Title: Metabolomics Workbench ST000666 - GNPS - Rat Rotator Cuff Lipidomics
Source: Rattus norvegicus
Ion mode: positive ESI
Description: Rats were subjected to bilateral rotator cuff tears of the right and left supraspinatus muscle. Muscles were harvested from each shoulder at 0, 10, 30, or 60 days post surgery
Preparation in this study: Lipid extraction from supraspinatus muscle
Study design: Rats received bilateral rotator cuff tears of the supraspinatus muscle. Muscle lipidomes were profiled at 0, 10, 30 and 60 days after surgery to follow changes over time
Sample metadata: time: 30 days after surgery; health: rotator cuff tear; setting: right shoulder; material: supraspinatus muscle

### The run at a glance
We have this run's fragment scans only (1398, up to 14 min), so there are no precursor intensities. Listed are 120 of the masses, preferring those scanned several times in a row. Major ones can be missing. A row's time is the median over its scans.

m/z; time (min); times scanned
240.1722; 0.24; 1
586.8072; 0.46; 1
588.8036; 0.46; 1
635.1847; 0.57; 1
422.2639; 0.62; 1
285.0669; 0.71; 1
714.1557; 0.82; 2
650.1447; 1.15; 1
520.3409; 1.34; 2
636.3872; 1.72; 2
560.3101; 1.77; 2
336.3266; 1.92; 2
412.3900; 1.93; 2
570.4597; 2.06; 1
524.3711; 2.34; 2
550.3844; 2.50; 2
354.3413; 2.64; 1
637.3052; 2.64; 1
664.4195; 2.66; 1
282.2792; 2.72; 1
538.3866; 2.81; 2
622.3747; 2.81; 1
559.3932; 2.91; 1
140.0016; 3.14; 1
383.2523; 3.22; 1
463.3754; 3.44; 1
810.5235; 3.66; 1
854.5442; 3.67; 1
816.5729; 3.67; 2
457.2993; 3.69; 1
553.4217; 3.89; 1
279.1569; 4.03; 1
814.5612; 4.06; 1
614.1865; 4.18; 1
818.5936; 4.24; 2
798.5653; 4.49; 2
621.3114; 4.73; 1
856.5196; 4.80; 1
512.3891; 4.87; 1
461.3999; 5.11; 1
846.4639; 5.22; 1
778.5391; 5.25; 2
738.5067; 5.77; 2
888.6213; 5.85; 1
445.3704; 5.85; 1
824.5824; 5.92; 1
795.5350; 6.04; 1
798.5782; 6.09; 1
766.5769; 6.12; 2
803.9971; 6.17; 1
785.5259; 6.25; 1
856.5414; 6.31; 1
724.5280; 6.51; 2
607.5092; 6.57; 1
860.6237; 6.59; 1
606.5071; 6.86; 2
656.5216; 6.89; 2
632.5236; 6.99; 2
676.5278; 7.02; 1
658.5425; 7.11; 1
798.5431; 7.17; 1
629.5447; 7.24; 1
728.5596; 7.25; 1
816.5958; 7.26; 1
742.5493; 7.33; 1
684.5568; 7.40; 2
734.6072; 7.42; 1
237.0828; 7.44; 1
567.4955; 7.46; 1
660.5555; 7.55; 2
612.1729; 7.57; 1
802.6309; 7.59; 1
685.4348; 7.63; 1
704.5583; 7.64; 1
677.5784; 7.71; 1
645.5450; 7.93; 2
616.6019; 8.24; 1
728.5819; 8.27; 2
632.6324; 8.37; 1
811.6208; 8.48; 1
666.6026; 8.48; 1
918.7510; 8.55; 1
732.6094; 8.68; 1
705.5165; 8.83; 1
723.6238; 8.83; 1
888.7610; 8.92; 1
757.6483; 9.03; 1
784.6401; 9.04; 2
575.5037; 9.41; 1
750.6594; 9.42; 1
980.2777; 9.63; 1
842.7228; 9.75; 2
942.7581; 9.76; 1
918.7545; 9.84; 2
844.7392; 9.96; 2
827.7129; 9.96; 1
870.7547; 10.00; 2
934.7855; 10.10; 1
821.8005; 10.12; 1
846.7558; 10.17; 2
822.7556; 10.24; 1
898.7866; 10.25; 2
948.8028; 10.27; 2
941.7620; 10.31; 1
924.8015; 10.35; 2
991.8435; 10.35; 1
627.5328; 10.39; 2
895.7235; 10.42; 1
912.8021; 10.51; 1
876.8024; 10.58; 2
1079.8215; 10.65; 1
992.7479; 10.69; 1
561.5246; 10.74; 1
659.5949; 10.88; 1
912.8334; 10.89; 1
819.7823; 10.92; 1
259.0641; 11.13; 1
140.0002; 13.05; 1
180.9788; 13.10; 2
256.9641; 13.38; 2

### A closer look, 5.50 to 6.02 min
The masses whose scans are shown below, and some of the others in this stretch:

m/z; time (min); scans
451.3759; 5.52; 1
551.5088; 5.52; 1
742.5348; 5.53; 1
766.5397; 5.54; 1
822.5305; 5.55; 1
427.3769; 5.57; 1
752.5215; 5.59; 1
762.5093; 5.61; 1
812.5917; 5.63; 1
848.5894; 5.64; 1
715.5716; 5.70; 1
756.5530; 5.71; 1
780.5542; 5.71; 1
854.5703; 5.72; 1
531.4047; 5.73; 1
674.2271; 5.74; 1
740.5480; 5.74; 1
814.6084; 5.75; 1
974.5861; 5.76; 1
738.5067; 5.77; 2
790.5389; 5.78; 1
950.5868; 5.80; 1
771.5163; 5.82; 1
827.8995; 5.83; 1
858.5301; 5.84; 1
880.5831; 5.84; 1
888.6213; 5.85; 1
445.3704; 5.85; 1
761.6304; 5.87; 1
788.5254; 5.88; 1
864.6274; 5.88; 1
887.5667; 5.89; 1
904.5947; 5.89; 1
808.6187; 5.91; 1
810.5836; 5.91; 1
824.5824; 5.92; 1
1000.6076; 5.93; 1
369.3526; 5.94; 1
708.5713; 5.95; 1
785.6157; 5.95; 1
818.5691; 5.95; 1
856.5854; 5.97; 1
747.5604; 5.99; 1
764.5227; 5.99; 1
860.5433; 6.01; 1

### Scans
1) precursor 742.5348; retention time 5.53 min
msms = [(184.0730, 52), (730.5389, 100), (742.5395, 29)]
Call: Ion C41H77NO8P+, likely [M+H]+ of C41H76NO8P; structure open. Likely class: Glycerophospholipids. A better scan would help confirm this.
Peak formulas, by exact mass:
184.0730 = C5H15NO4P+
742.5395 = C41H77NO8P+ precursor

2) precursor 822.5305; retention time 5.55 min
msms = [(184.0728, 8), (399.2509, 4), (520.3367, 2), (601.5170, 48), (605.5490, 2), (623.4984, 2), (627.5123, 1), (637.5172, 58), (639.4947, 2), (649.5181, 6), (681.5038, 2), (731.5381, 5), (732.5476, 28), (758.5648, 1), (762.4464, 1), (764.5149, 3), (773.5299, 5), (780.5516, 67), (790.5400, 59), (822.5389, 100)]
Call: Fragments are those of a phosphatidylserine. Mass fits PS 39:6, C45H76NO10P, as [M+H]+.
Peak formulas, by exact mass:
399.2509 = C18H40O7P+
601.5170 = C39H69O4+
731.5381 = C44H76O6P+
732.5476 = C44H77O6P+•

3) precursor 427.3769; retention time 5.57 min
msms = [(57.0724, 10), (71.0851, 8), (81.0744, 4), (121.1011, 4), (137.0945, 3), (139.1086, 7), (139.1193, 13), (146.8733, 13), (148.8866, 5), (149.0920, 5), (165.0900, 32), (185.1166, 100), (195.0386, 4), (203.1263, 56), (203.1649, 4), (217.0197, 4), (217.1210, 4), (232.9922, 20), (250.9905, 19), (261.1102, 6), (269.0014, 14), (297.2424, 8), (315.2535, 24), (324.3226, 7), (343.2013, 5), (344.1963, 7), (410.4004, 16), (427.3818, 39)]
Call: Best ion formula, uncertain: C26H51O4+.

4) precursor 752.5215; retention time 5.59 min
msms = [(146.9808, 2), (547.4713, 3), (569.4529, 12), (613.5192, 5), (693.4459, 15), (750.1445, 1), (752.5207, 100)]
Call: Ion C40H76NNaO8P+, likely [M+Na]+ of C40H76NO8P; structure open.
Peak formulas, by exact mass:
613.5192 = C38H70NaO4+
693.4459 = C37H67NaO8P+
752.5207 = C40H76NNaO8P+ precursor

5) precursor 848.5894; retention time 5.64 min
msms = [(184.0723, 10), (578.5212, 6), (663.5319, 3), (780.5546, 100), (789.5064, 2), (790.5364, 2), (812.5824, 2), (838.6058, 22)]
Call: Best ion formula, uncertain: C47H83N3O8P+. Another ion of the same compound would help confirm this.

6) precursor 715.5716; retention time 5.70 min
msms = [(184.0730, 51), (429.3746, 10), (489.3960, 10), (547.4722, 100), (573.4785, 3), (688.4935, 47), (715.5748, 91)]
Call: sphingomyelin; SM 35:2;O2; C40H79N2O6P; [M+H]+. Only the total of carbons and double bonds is known.
Peak formulas, by exact mass:
184.0730 = C5H15NO4P+
715.5748 = C40H80N2O6P+ precursor

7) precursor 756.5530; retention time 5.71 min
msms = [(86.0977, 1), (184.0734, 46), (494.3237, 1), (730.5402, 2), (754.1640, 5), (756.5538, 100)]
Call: PC 34:3, C42H78NO8P, [M+H]+; phosphatidylcholine by its class-specific fragments.
Peak formulas, by exact mass:
184.0734 = C5H15NO4P+
730.5402 = C40H77NO8P+
756.5538 = C42H79NO8P+ precursor

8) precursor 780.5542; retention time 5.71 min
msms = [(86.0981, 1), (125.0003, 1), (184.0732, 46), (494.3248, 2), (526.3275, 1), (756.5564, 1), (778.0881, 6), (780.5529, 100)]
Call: Lipid: PC 36:5 (C44H78NO8P, [M+H]+).
Peak formulas, by exact mass:
184.0732 = C5H15NO4P+
494.3248 = C24H49NO7P+
780.5529 = C44H79NO8P+ precursor

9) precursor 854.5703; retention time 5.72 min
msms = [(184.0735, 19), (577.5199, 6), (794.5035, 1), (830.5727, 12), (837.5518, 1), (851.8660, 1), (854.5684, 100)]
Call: Lipid: PC 42:10 (C50H80NO8P, [M+H]+).
Peak formulas, by exact mass:
184.0735 = C5H15NO4P+
577.5199 = C37H69O4+
854.5684 = C50H81NO8P+ precursor

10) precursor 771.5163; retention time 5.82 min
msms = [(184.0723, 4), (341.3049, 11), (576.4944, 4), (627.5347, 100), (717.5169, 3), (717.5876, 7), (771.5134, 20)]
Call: Best ion formula, uncertain: C40H77NaO10P+.
Peak formulas, by exact mass:
341.3049 = C21H41O3+
627.5347 = C39H72NaO4+
771.5134 = C40H77NaO10P+ precursor

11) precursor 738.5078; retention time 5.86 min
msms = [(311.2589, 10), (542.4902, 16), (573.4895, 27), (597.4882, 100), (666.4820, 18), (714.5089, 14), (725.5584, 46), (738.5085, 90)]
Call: [M+H]+ of PE 36:5, C41H72NO8P (rule-based lipid annotation). Sum composition; the individual chains are not resolved.
Peak formulas, by exact mass:
311.2589 = C19H35O3+
573.4895 = C37H65O4+
597.4882 = C39H65O4+
738.5085 = C41H73NO8P+ precursor

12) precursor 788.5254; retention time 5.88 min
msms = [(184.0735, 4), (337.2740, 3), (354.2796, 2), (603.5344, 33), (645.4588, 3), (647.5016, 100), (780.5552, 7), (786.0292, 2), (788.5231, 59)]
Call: [M+H]+ of PE 40:8, C45H74NO8P (rule-based lipid annotation). Sum composition; the individual chains are not resolved.
Peak formulas, by exact mass:
603.5344 = C39H71O4+
788.5231 = C45H75NO8P+ precursor

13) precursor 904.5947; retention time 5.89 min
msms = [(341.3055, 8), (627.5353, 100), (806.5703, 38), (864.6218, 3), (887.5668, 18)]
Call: Ion formula C47H87NO13P+; adduct and structure open.
Peak formulas, by exact mass:
341.3055 = C21H41O3+
627.5353 = C41H71O4+
806.5703 = C46H81NO8P+
887.5668 = C47H84O13P+

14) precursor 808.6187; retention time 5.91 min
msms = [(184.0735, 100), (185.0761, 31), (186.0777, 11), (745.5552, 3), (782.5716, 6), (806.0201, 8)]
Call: Level 4: C47H87NO7P+.
Peak formulas, by exact mass:
184.0735 = C5H15NO4P+

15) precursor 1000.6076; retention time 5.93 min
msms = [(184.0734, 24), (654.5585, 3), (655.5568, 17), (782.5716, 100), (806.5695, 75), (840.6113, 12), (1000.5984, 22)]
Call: Best ion formula, uncertain: C50H92NNaO15P+. Another ion of the same compound would help confirm this.

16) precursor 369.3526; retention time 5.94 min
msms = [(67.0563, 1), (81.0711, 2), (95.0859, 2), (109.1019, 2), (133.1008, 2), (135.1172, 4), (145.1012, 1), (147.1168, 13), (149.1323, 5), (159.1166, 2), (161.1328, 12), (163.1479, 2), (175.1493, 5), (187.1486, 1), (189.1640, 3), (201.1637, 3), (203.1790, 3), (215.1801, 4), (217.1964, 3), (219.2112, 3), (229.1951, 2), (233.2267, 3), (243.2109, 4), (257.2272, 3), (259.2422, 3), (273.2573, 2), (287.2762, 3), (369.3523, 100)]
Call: Ion formula C27H45+; adduct and structure open. Likely class: Steroids and steroid derivatives.
Peak formulas, by exact mass:
95.0859 = C7H11+
109.1019 = C8H13+
133.1008 = C10H13+
135.1172 = C10H15+
145.1012 = C11H13+
147.1168 = C11H15+
149.1323 = C11H17+
159.1166 = C12H15+
161.1328 = C12H17+
163.1479 = C12H19+
175.1493 = C13H19+
187.1486 = C14H19+
189.1640 = C14H21+
201.1637 = C15H21+
203.1790 = C15H23+
215.1801 = C16H23+
217.1964 = C16H25+
219.2112 = C16H27+
229.1951 = C17H25+
233.2267 = C17H29+
243.2109 = C18H27+
257.2272 = C19H29+
259.2422 = C19H31+
273.2573 = C20H33+
369.3523 = C27H45+ precursor

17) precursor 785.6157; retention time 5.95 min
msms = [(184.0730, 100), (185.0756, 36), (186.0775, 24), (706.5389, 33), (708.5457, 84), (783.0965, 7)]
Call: Likely the lipid PC O-36:4 (C44H82NO7P, [M+NH4]+).
Peak formulas, by exact mass:
184.0730 = C5H15NO4P+
706.5389 = C41H75N2O5P+•
708.5457 = C42H77O6P+•

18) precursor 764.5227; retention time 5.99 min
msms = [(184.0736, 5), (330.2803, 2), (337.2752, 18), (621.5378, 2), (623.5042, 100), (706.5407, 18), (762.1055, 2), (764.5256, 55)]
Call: Lipid: PE 38:6 (C43H74NO8P, [M+H]+). Sum composition; the individual chains are not resolved.
Peak formulas, by exact mass:
337.2752 = C21H37O3+
623.5042 = C41H67O4+
764.5256 = C43H75NO8P+ precursor

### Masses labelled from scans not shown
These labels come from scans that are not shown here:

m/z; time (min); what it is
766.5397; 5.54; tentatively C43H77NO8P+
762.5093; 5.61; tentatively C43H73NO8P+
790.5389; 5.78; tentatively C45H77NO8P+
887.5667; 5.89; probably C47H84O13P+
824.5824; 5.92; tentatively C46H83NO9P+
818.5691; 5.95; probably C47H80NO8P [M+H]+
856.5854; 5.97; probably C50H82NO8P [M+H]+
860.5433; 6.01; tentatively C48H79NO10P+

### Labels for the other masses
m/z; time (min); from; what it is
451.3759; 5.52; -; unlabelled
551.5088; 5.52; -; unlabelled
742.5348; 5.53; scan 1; probably C41H76NO8P [M+H]+
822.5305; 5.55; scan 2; PS 39:6, C45H76NO10P [M+H]+
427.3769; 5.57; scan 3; tentatively C26H51O4+
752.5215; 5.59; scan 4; probably C40H76NO8P [M+Na]+
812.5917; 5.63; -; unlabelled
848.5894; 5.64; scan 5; tentatively C47H83N3O8P+
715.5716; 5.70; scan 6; SM 35:2;O2, C40H79N2O6P [M+H]+
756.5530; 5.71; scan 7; PC 34:3, C42H78NO8P [M+H]+
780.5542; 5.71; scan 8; PC 36:5, C44H78NO8P [M+H]+
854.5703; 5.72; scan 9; PC 42:10, C50H80NO8P [M+H]+
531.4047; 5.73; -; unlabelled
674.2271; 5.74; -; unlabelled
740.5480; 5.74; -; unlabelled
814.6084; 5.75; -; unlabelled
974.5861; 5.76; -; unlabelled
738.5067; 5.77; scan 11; PE 36:5, C41H72NO8P [M+H]+
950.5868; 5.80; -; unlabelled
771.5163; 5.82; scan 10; tentatively C40H77NaO10P+
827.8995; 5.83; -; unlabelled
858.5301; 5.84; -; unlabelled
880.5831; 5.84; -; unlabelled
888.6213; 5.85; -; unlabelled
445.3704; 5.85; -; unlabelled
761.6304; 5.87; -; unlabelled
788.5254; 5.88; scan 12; PE 40:8, C45H74NO8P [M+H]+
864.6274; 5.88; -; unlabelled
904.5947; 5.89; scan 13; C47H87NO13P+
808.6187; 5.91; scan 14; C47H87NO7P+
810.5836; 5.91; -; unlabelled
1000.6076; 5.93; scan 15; tentatively C50H92NNaO15P+
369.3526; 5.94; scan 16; C27H45+
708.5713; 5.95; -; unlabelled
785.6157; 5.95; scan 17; likely PC O-36:4, C44H82NO7P [M+NH4]+
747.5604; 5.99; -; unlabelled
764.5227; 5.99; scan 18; PE 38:6, C43H74NO8P [M+H]+